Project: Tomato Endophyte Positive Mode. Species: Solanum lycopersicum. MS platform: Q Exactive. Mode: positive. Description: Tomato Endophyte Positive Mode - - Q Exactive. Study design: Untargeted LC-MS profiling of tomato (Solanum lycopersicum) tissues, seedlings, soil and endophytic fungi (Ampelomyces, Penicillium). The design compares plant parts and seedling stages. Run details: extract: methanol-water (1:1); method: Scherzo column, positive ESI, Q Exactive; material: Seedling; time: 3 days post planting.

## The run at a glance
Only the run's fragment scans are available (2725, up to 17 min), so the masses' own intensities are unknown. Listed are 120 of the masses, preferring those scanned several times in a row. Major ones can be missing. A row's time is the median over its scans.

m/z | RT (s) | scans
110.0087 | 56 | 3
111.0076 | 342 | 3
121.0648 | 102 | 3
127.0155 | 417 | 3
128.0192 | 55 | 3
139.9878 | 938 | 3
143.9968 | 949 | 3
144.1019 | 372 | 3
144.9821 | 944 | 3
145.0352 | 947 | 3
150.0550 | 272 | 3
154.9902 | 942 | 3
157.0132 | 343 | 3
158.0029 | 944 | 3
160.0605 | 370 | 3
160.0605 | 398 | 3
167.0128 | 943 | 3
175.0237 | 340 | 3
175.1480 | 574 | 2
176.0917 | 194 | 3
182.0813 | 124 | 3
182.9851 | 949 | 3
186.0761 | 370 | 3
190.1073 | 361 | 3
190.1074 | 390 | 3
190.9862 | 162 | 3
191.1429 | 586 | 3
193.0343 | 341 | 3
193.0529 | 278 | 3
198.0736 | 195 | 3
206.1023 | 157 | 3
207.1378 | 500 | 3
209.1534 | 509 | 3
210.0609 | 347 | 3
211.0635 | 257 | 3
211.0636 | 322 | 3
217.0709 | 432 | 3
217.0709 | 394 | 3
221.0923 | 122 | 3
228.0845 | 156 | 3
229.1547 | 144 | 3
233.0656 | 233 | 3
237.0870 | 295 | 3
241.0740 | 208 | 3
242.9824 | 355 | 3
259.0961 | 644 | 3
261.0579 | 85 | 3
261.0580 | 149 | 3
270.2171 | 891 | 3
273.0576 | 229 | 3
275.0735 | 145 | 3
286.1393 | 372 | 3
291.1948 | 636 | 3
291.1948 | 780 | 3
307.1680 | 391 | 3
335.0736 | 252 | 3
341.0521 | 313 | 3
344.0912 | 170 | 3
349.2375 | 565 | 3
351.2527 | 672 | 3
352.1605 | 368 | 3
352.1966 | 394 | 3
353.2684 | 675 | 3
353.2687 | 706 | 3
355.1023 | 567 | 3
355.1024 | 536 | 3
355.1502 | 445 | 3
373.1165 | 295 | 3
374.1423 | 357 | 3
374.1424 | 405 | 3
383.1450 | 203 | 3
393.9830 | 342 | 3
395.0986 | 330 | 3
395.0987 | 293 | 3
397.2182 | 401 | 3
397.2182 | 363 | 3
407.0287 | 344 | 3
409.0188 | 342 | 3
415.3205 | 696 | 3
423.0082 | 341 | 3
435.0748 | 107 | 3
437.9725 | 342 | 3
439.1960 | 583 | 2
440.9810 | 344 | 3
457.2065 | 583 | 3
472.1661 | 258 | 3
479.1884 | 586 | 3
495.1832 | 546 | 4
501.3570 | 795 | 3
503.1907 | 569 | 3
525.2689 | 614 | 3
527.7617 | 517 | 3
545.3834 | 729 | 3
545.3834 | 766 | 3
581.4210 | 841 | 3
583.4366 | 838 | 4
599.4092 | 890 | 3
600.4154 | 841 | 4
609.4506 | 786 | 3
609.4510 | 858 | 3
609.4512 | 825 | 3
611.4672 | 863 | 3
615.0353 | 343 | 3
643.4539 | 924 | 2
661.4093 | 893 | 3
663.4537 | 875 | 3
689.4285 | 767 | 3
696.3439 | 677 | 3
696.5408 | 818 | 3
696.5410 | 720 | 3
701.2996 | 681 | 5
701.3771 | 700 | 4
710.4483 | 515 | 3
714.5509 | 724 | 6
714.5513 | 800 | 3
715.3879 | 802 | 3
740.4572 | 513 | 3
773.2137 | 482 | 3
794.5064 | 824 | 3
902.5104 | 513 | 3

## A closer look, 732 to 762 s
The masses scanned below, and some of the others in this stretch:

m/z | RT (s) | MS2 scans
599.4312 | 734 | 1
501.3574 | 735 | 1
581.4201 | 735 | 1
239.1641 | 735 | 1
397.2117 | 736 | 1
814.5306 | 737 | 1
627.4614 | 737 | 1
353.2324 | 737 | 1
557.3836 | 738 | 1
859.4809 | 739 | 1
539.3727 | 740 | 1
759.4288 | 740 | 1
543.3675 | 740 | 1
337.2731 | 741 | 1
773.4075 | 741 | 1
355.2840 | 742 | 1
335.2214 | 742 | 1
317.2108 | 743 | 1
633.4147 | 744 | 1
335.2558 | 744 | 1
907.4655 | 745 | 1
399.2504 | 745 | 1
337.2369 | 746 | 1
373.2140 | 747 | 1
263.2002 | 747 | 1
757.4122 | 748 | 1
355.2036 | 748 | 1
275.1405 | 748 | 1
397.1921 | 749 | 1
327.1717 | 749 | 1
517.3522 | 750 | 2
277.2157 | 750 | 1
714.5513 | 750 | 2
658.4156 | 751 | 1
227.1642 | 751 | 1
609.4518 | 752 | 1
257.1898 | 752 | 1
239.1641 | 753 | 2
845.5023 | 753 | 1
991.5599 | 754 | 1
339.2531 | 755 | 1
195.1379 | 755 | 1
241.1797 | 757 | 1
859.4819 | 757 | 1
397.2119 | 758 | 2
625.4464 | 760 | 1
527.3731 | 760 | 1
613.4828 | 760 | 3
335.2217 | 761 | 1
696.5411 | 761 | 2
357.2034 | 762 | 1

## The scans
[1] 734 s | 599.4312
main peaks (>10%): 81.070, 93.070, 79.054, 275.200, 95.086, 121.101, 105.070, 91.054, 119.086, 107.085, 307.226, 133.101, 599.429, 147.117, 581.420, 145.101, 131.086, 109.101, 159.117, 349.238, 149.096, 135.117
Precursor ion composition C37H59O6+; no structure assigned.
Assigned peaks:
m/z 599.429 C37H59O6+ (precursor)
m/z 581.420 C37H57O5+ (loss of H2O)
m/z 349.238 C21H33O4+
m/z 307.226 C19H31O3+
m/z 275.200 C18H27O2+
m/z 159.117 C12H15+
m/z 149.096 C10H13O+
m/z 147.117 C11H15+
m/z 145.101 C11H13+
m/z 135.117 C10H15+
m/z 133.101 C10H13+
m/z 131.086 C10H11+
m/z 121.101 C9H13+
m/z 119.086 C9H11+
m/z 109.101 C8H13+
m/z 107.085 C8H11+
m/z 105.070 C8H9+
m/z 95.086 C7H11+
m/z 93.070 C7H9+
m/z 91.054 C7H7+
m/z 81.070 C6H9+
m/z 79.054 C6H7+

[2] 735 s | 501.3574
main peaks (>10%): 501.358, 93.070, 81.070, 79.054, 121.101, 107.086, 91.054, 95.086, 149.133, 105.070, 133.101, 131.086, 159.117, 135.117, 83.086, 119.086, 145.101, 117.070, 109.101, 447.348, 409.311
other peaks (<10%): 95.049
Ion formula C31H49O5+; adduct and structure open.
Assigned peaks:
m/z 501.358 C31H49O5+ (precursor)
m/z 447.348 C28H47O4+ (loss of C3H2O)
m/z 409.311 C28H41O2+ (loss of C3H8O3)
m/z 159.117 C12H15+
m/z 149.133 C11H17+
m/z 145.101 C11H13+
m/z 135.117 C10H15+
m/z 133.101 C10H13+
m/z 131.086 C10H11+
m/z 121.101 C9H13+
m/z 119.086 C9H11+
m/z 117.070 C9H9+
m/z 109.101 C8H13+
m/z 107.086 C8H11+
m/z 105.070 C8H9+
m/z 95.086 C7H11+
m/z 95.049 C6H7O+
m/z 93.070 C7H9+
m/z 91.054 C7H7+
m/z 83.086 C6H11+
m/z 81.070 C6H9+
m/z 79.054 C6H7+

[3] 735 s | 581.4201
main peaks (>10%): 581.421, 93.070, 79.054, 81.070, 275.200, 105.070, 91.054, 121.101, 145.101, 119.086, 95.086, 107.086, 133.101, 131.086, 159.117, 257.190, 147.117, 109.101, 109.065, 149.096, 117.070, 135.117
The ion is best explained as C37H57O5+.
Assigned peaks:
m/z 581.421 C37H57O5+ (precursor)
m/z 275.200 C18H27O2+
m/z 257.190 C18H25O+
m/z 159.117 C12H15+
m/z 149.096 C10H13O+
m/z 147.117 C11H15+
m/z 145.101 C11H13+
m/z 135.117 C10H15+
m/z 133.101 C10H13+
m/z 131.086 C10H11+
m/z 121.101 C9H13+
m/z 119.086 C9H11+
m/z 117.070 C9H9+
m/z 109.101 C8H13+
m/z 109.065 C7H9O+
m/z 107.086 C8H11+
m/z 105.070 C8H9+
m/z 95.086 C7H11+
m/z 93.070 C7H9+
m/z 91.054 C7H7+
m/z 81.070 C6H9+
m/z 79.054 C6H7+

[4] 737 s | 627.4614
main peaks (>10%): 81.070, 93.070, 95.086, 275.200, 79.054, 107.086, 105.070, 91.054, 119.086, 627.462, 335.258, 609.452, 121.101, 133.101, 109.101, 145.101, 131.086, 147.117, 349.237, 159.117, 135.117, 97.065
Tentative composition C39H63O6+.
Assigned peaks:
m/z 627.462 C39H63O6+ (precursor)
m/z 609.452 C39H61O5+ (loss of H2O)
m/z 349.237 C21H33O4+
m/z 335.258 C21H35O3+
m/z 275.200 C18H27O2+
m/z 159.117 C12H15+
m/z 147.117 C11H15+
m/z 145.101 C11H13+
m/z 135.117 C10H15+
m/z 133.101 C10H13+
m/z 131.086 C10H11+
m/z 121.101 C9H13+
m/z 119.086 C9H11+
m/z 109.101 C8H13+
m/z 107.086 C8H11+
m/z 105.070 C8H9+
m/z 97.065 C6H9O+
m/z 95.086 C7H11+
m/z 93.070 C7H9+
m/z 91.054 C7H7+
m/z 81.070 C6H9+
m/z 79.054 C6H7+

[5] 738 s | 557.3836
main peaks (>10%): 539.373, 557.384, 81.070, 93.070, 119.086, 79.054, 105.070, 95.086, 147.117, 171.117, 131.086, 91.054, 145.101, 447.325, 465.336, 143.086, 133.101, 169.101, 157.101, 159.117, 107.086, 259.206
Ion formula C34H53O6+; adduct and structure open.
Assigned peaks:
m/z 557.384 C34H53O6+ (precursor)
m/z 539.373 C34H51O5+ (loss of H2O)
m/z 465.336 C31H45O3+ (loss of C3H8O3)
m/z 447.325 C31H43O2+
m/z 259.206 C18H27O+
m/z 171.117 C13H15+
m/z 169.101 C13H13+
m/z 159.117 C12H15+
m/z 157.101 C12H13+
m/z 147.117 C11H15+
m/z 145.101 C11H13+
m/z 143.086 C11H11+
m/z 133.101 C10H13+
m/z 131.086 C10H11+
m/z 119.086 C9H11+
m/z 107.086 C8H11+
m/z 105.070 C8H9+
m/z 95.086 C7H11+
m/z 93.070 C7H9+
m/z 91.054 C7H7+
m/z 81.070 C6H9+
m/z 79.054 C6H7+

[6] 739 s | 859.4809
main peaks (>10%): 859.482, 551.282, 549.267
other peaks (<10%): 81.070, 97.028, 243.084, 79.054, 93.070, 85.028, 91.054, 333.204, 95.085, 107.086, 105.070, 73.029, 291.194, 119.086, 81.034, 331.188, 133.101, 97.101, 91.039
Low-mass fragments fit 133.101 C10H13+, 119.086 C9H11+, 107.086 C8H11+, 105.070 C8H9+, 97.101 C7H13+, 97.028 C5H5O2+, 95.085 C7H11+, 93.070 C7H9+, 91.054 C7H7+, 91.039 C3H7O3+, 85.028 C4H5O2+, 81.070 C6H9+, 81.034 C5H5O+, 79.054 C6H7+, 73.029 C3H5O2+.

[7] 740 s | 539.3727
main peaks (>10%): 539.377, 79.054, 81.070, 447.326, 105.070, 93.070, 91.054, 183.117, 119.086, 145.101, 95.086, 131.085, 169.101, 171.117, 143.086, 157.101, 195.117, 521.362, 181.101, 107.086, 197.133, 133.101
Ion formula C34H51O5+; adduct and structure open.
Assigned peaks:
m/z 539.377 C34H51O5+ (precursor)
m/z 521.362 C34H49O4+ (loss of H2O)
m/z 447.326 C31H43O2+ (loss of C3H8O3)
m/z 197.133 C15H17+
m/z 195.117 C15H15+
m/z 183.117 C14H15+
m/z 181.101 C14H13+
m/z 171.117 C13H15+
m/z 169.101 C13H13+
m/z 157.101 C12H13+
m/z 145.101 C11H13+
m/z 143.086 C11H11+
m/z 133.101 C10H13+
m/z 131.085 C10H11+
m/z 119.086 C9H11+
m/z 107.086 C8H11+
m/z 105.070 C8H9+
m/z 95.086 C7H11+
m/z 93.070 C7H9+
m/z 91.054 C7H7+
m/z 81.070 C6H9+
m/z 79.054 C6H7+

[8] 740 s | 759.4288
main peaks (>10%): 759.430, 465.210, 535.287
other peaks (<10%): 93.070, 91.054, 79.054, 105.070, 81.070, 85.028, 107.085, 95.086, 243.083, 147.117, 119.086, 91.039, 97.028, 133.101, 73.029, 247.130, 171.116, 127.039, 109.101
C40H64NaO12+; most likely C40H64O12 as [M+Na]+. No structure assigned.
Assigned peaks:
m/z 759.430 C40H64NaO12+ (precursor)
m/z 535.287 C27H44NaO9+
m/z 247.130 C13H20NaO3+
m/z 243.083 C9H16NaO6+
m/z 171.116 C13H15+
m/z 147.117 C11H15+
m/z 133.101 C10H13+
m/z 127.039 C6H7O3+
m/z 119.086 C9H11+
m/z 109.101 C8H13+
m/z 107.085 C8H11+
m/z 105.070 C8H9+
m/z 97.028 C5H5O2+
m/z 95.086 C7H11+
m/z 93.070 C7H9+
m/z 91.054 C7H7+
m/z 91.039 C3H7O3+
m/z 85.028 C4H5O2+
m/z 81.070 C6H9+
m/z 79.054 C6H7+
m/z 73.029 C3H5O2+

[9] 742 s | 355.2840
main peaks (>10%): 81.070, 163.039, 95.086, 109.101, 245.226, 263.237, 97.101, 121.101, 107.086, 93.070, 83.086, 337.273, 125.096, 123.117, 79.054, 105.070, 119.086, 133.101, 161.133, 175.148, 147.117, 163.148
C21H39O4+; most likely C21H38O4 as [M+H]+. No structure assigned.
Assigned peaks:
m/z 337.273 C21H37O3+ (loss of H2O)
m/z 263.237 C18H31O+ (loss of C3H8O3)
m/z 245.226 C18H29+
m/z 175.148 C13H19+
m/z 163.148 C12H19+
m/z 161.133 C12H17+
m/z 147.117 C11H15+
m/z 133.101 C10H13+
m/z 125.096 C8H13O+
m/z 123.117 C9H15+
m/z 121.101 C9H13+
m/z 119.086 C9H11+
m/z 109.101 C8H13+
m/z 107.086 C8H11+
m/z 105.070 C8H9+
m/z 97.101 C7H13+
m/z 95.086 C7H11+
m/z 93.070 C7H9+
m/z 83.086 C6H11+
m/z 81.070 C6H9+
m/z 79.054 C6H7+

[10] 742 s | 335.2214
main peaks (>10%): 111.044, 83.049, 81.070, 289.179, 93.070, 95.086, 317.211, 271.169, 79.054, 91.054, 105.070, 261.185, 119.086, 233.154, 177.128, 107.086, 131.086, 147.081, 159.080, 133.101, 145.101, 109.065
Ion formula C20H31O4+; adduct and structure open.
Assigned peaks:
m/z 317.211 C20H29O3+ (loss of H2O)
m/z 289.179 C18H25O3+ (loss of C2H6O)
m/z 271.169 C18H23O2+
m/z 261.185 C17H25O2+ (loss of C3H6O2)
m/z 233.154 C15H21O2+
m/z 177.128 C12H17O+
m/z 159.080 C11H11O+
m/z 147.081 C10H11O+
m/z 145.101 C11H13+
m/z 133.101 C10H13+
m/z 131.086 C10H11+
m/z 119.086 C9H11+
m/z 111.044 C6H7O2+
m/z 109.065 C7H9O+
m/z 107.086 C8H11+
m/z 105.070 C8H9+
m/z 95.086 C7H11+
m/z 93.070 C7H9+
m/z 91.054 C7H7+
m/z 83.049 C5H7O+
m/z 81.070 C6H9+
m/z 79.054 C6H7+

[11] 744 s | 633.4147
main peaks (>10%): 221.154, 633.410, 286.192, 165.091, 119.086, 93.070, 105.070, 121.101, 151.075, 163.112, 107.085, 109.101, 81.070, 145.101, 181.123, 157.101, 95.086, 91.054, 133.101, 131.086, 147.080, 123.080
Formula candidates: C40H57O6+, score 0.72. If right, neutral C40H56O6, [M+H]+. If C40H57O6+: fragment formulas: 221.154 C14H21O2+, 181.123 C11H17O2+, 165.091 C10H13O2+, 163.112 C11H15O+, 157.101 C12H13+, 151.075 C9H11O2+, 147.080 C10H11O+, 145.101 C11H13+, 133.101 C10H13+, 131.086 C10H11+, 123.080 C8H11O+, 121.101 C9H13+, 119.086 C9H11+, 109.101 C8H13+, 107.085 C8H11+, 105.070 C8H9+, 95.086 C7H11+, 93.070 C7H9+, 91.054 C7H7+, 81.070 C6H9+. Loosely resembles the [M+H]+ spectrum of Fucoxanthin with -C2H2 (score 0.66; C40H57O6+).

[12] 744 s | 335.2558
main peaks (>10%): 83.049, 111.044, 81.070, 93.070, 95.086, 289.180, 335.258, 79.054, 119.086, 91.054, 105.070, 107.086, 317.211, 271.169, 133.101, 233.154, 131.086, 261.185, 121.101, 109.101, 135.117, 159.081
Tentative composition C21H35O3+.
Assigned peaks:
m/z 335.258 C21H35O3+ (precursor)
m/z 261.185 C17H25O2+ (loss of C4H10O)
m/z 233.154 C15H21O2+
m/z 159.081 C11H11O+
m/z 135.117 C10H15+
m/z 133.101 C10H13+
m/z 131.086 C10H11+
m/z 121.101 C9H13+
m/z 119.086 C9H11+
m/z 111.044 C6H7O2+
m/z 109.101 C8H13+
m/z 107.086 C8H11+
m/z 105.070 C8H9+
m/z 95.086 C7H11+
m/z 93.070 C7H9+
m/z 91.054 C7H7+
m/z 83.049 C5H7O+
m/z 81.070 C6H9+
m/z 79.054 C6H7+

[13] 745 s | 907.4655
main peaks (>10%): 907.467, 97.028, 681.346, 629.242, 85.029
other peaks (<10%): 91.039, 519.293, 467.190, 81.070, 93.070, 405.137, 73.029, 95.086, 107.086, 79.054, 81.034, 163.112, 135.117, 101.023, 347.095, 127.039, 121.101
C45H72NaO17+; most likely C45H72O17 as [M+Na]+. No structure assigned.
Assigned peaks:
m/z 907.467 C45H72NaO17+ (precursor)
m/z 405.137 C15H26NaO11+
m/z 347.095 C12H20NaO10+
m/z 163.112 C11H15O+
m/z 135.117 C10H15+
m/z 127.039 C6H7O3+
m/z 121.101 C9H13+
m/z 107.086 C8H11+
m/z 101.023 C4H5O3+
m/z 97.028 C5H5O2+
m/z 95.086 C7H11+
m/z 93.070 C7H9+
m/z 91.039 C3H7O3+
m/z 85.029 C4H5O2+
m/z 81.070 C6H9+
m/z 81.034 C5H5O+
m/z 79.054 C6H7+
m/z 73.029 C3H5O2+

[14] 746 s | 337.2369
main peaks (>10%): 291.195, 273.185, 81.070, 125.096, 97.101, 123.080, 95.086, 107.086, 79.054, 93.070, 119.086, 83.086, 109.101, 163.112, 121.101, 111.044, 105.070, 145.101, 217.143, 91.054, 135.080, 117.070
Tentatively the lipid FA 18:4;O2 ethyl ester (C20H32O4, [M+H]+).
Assigned peaks:
m/z 291.195 C18H27O3+ (loss of C2H6O)
m/z 273.185 C18H25O2+
m/z 217.143 C11H21O4+
m/z 163.112 C11H15O+
m/z 145.101 C11H13+
m/z 135.080 C9H11O+
m/z 125.096 C8H13O+
m/z 123.080 C8H11O+
m/z 121.101 C9H13+
m/z 119.086 C9H11+
m/z 117.070 C9H9+
m/z 111.044 C6H7O2+
m/z 109.101 C8H13+
m/z 107.086 C8H11+
m/z 105.070 C8H9+
m/z 97.101 C7H13+
m/z 95.086 C7H11+
m/z 93.070 C7H9+
m/z 91.054 C7H7+
m/z 83.086 C6H11+
m/z 81.070 C6H9+
m/z 79.054 C6H7+

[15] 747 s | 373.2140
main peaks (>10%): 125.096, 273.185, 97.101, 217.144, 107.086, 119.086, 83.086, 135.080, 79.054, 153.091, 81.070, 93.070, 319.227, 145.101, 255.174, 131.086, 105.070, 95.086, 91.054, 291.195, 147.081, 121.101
Low-mass fragments fit 145.101 C11H13+, 135.080 C9H11O+, 131.086 C10H11+, 125.096 C8H13O+, 121.101 C9H13+, 119.086 C9H11+, 107.086 C8H11+, 105.070 C8H9+, 97.101 C7H13+, 95.086 C7H11+, 93.070 C7H9+, 91.054 C7H7+, 83.086 C6H11+, 81.070 C6H9+, 79.054 C6H7+. Formula candidates: C19H34O5P+, score 0.39; C18H33N2O4S+, score 0.14.

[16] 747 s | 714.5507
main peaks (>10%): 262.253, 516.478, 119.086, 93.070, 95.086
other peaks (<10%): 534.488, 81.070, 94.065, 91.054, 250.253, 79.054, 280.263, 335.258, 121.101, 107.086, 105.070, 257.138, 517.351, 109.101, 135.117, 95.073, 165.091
Tentatively the lipid HexCer 34:2;O3 (C40H75NO9, [M+H]+).
Assigned peaks:
m/z 534.488 C34H64NO3+
m/z 516.478 C34H62NO2+
m/z 335.258 C21H35O3+
m/z 280.263 C18H34NO+
m/z 262.253 C18H32N+
m/z 257.138 C13H21O5+
m/z 250.253 C17H32N+
m/z 165.091 C10H13O2+
m/z 135.117 C10H15+
m/z 121.101 C9H13+
m/z 119.086 C9H11+
m/z 109.101 C8H13+
m/z 107.086 C8H11+
m/z 105.070 C8H9+
m/z 95.086 C7H11+
m/z 94.065 C6H8N+
m/z 93.070 C7H9+
m/z 91.054 C7H7+
m/z 81.070 C6H9+
m/z 79.054 C6H7+

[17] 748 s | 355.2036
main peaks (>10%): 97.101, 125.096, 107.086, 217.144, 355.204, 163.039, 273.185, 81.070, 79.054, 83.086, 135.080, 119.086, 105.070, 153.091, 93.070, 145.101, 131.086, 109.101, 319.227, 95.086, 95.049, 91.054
Precursor loses HCl to 319.227. Low-mass fragments fit 145.101 C11H13+, 135.080 C9H11O+, 131.086 C10H11+, 125.096 C8H13O+, 119.086 C9H11+, 109.101 C8H13+, 107.086 C8H11+, 105.070 C8H9+, 97.101 C7H13+, 95.086 C7H11+, 95.049 C6H7O+, 93.070 C7H9+, 91.054 C7H7+, 83.086 C6H11+, 81.070 C6H9+, 79.054 C6H7+.

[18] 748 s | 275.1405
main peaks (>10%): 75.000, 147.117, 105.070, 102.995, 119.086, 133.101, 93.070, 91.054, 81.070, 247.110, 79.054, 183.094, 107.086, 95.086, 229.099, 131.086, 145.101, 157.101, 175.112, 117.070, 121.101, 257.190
Precursor loses C2H4 to 247.110, C2H6O to 229.099. Low-mass fragments fit 157.101 C12H13+, 147.117 C11H15+, 145.101 C11H13+, 133.101 C10H13+, 131.086 C10H11+, 121.101 C9H13+, 119.086 C9H11+, 117.070 C9H9+, 107.086 C8H11+, 105.070 C8H9+, 95.086 C7H11+, 93.070 C7H9+, 91.054 C7H7+, 81.070 C6H9+, 79.054 C6H7+. Formula candidates: C13H24O4P+, score 0.23.

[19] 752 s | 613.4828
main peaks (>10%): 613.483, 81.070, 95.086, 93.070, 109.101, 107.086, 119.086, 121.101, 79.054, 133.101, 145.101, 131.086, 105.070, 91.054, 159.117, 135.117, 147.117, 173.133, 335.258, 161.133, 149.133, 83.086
Ion formula C39H65O5+; adduct and structure open.
Assigned peaks:
m/z 613.483 C39H65O5+ (precursor)
m/z 335.258 C21H35O3+
m/z 173.133 C13H17+
m/z 161.133 C12H17+
m/z 159.117 C12H15+
m/z 149.133 C11H17+
m/z 147.117 C11H15+
m/z 145.101 C11H13+
m/z 135.117 C10H15+
m/z 133.101 C10H13+
m/z 131.086 C10H11+
m/z 121.101 C9H13+
m/z 119.086 C9H11+
m/z 109.101 C8H13+
m/z 107.086 C8H11+
m/z 105.070 C8H9+
m/z 95.086 C7H11+
m/z 93.070 C7H9+
m/z 91.054 C7H7+
m/z 83.086 C6H11+
m/z 81.070 C6H9+
m/z 79.054 C6H7+

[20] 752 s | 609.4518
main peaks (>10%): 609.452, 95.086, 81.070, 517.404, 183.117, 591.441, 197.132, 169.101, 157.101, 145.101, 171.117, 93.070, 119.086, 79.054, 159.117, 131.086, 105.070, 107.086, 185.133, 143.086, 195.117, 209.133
Ion formula C39H61O5+; adduct and structure open.
Assigned peaks:
m/z 609.452 C39H61O5+ (precursor)
m/z 591.441 C39H59O4+ (loss of H2O)
m/z 517.404 C36H53O2+ (loss of C3H8O3)
m/z 209.133 C16H17+
m/z 197.132 C15H17+
m/z 195.117 C15H15+
m/z 185.133 C14H17+
m/z 183.117 C14H15+
m/z 171.117 C13H15+
m/z 169.101 C13H13+
m/z 159.117 C12H15+
m/z 157.101 C12H13+
m/z 145.101 C11H13+
m/z 143.086 C11H11+
m/z 131.086 C10H11+
m/z 119.086 C9H11+
m/z 107.086 C8H11+
m/z 105.070 C8H9+
m/z 95.086 C7H11+
m/z 93.070 C7H9+
m/z 81.070 C6H9+
m/z 79.054 C6H7+

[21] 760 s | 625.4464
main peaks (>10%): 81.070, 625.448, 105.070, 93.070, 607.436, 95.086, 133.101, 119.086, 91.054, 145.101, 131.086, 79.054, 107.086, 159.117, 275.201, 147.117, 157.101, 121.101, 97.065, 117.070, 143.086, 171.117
Tentative composition C39H61O6+.
Assigned peaks:
m/z 625.448 C39H61O6+ (precursor)
m/z 607.436 C39H59O5+ (loss of H2O)
m/z 275.201 C18H27O2+
m/z 171.117 C13H15+
m/z 159.117 C12H15+
m/z 157.101 C12H13+
m/z 147.117 C11H15+
m/z 145.101 C11H13+
m/z 143.086 C11H11+
m/z 133.101 C10H13+
m/z 131.086 C10H11+
m/z 121.101 C9H13+
m/z 119.086 C9H11+
m/z 117.070 C9H9+
m/z 107.086 C8H11+
m/z 105.070 C8H9+
m/z 97.065 C6H9O+
m/z 95.086 C7H11+
m/z 93.070 C7H9+
m/z 91.054 C7H7+
m/z 81.070 C6H9+
m/z 79.054 C6H7+

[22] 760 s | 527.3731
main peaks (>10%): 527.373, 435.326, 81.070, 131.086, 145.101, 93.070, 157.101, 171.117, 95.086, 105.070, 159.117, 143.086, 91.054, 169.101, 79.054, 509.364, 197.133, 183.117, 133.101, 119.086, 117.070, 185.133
Ion formula C33H51O5+; adduct and structure open.
Assigned peaks:
m/z 527.373 C33H51O5+ (precursor)
m/z 509.364 C33H49O4+ (loss of H2O)
m/z 435.326 C30H43O2+ (loss of C3H8O3)
m/z 197.133 C15H17+
m/z 185.133 C14H17+
m/z 183.117 C14H15+
m/z 171.117 C13H15+
m/z 169.101 C13H13+
m/z 159.117 C12H15+
m/z 157.101 C12H13+
m/z 145.101 C11H13+
m/z 143.086 C11H11+
m/z 133.101 C10H13+
m/z 131.086 C10H11+
m/z 119.086 C9H11+
m/z 117.070 C9H9+
m/z 105.070 C8H9+
m/z 95.086 C7H11+
m/z 93.070 C7H9+
m/z 91.054 C7H7+
m/z 81.070 C6H9+
m/z 79.054 C6H7+

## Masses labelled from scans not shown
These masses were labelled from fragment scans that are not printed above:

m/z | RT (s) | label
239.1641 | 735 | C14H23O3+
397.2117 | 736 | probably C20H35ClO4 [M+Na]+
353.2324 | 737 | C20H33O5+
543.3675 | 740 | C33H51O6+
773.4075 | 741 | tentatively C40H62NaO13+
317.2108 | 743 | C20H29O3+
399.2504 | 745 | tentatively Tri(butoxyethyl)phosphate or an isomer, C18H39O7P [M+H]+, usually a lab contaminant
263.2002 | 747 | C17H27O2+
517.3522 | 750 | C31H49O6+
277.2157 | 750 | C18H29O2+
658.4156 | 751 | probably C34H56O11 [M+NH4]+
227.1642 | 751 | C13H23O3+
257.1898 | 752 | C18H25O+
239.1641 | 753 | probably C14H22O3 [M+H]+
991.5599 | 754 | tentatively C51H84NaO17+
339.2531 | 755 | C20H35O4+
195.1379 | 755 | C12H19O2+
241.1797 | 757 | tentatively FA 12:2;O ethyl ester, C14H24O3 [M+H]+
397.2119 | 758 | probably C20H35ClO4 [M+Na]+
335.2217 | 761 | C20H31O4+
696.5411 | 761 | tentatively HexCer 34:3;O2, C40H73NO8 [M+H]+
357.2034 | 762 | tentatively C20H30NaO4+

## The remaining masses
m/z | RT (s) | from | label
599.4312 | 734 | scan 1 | C37H59O6+
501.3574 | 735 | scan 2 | C31H49O5+
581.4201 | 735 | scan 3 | C37H57O5+
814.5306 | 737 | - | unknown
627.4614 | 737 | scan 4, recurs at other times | tentatively C39H63O6+ (perhaps background, or a peak's tail)
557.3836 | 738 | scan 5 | C34H53O6+
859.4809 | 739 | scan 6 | unknown
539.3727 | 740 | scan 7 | C34H51O5+
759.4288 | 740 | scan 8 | probably C40H64O12 [M+Na]+
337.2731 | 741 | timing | probably [M+H-H2O]+ of the molecule that gives 355.2840 (C21H38O4)
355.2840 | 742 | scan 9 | probably C21H38O4 [M+H]+
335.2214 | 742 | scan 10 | C20H31O4+
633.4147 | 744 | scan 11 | unknown
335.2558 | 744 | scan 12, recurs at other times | tentatively C21H35O3+ (perhaps background, or a peak's tail)
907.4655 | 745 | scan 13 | probably C45H72O17 [M+Na]+
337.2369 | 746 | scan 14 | tentatively FA 18:4;O2 ethyl ester, C20H32O4 [M+H]+
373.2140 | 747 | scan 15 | unknown
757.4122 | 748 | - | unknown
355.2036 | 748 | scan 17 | unknown
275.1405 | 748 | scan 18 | unknown
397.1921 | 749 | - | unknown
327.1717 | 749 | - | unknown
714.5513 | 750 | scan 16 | tentatively HexCer 34:2;O3, C40H75NO9 [M+H]+
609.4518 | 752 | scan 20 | C39H61O5+
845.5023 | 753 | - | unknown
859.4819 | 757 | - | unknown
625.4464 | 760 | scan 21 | tentatively C39H61O6+
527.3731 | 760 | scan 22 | C33H51O5+
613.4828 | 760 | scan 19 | C39H65O5+

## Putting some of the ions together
- At 742 s, 2 masses probably come from one molecule, C21H38O4: 355.2840 [M+H]+ and 337.2731 [M+H-H2O]+.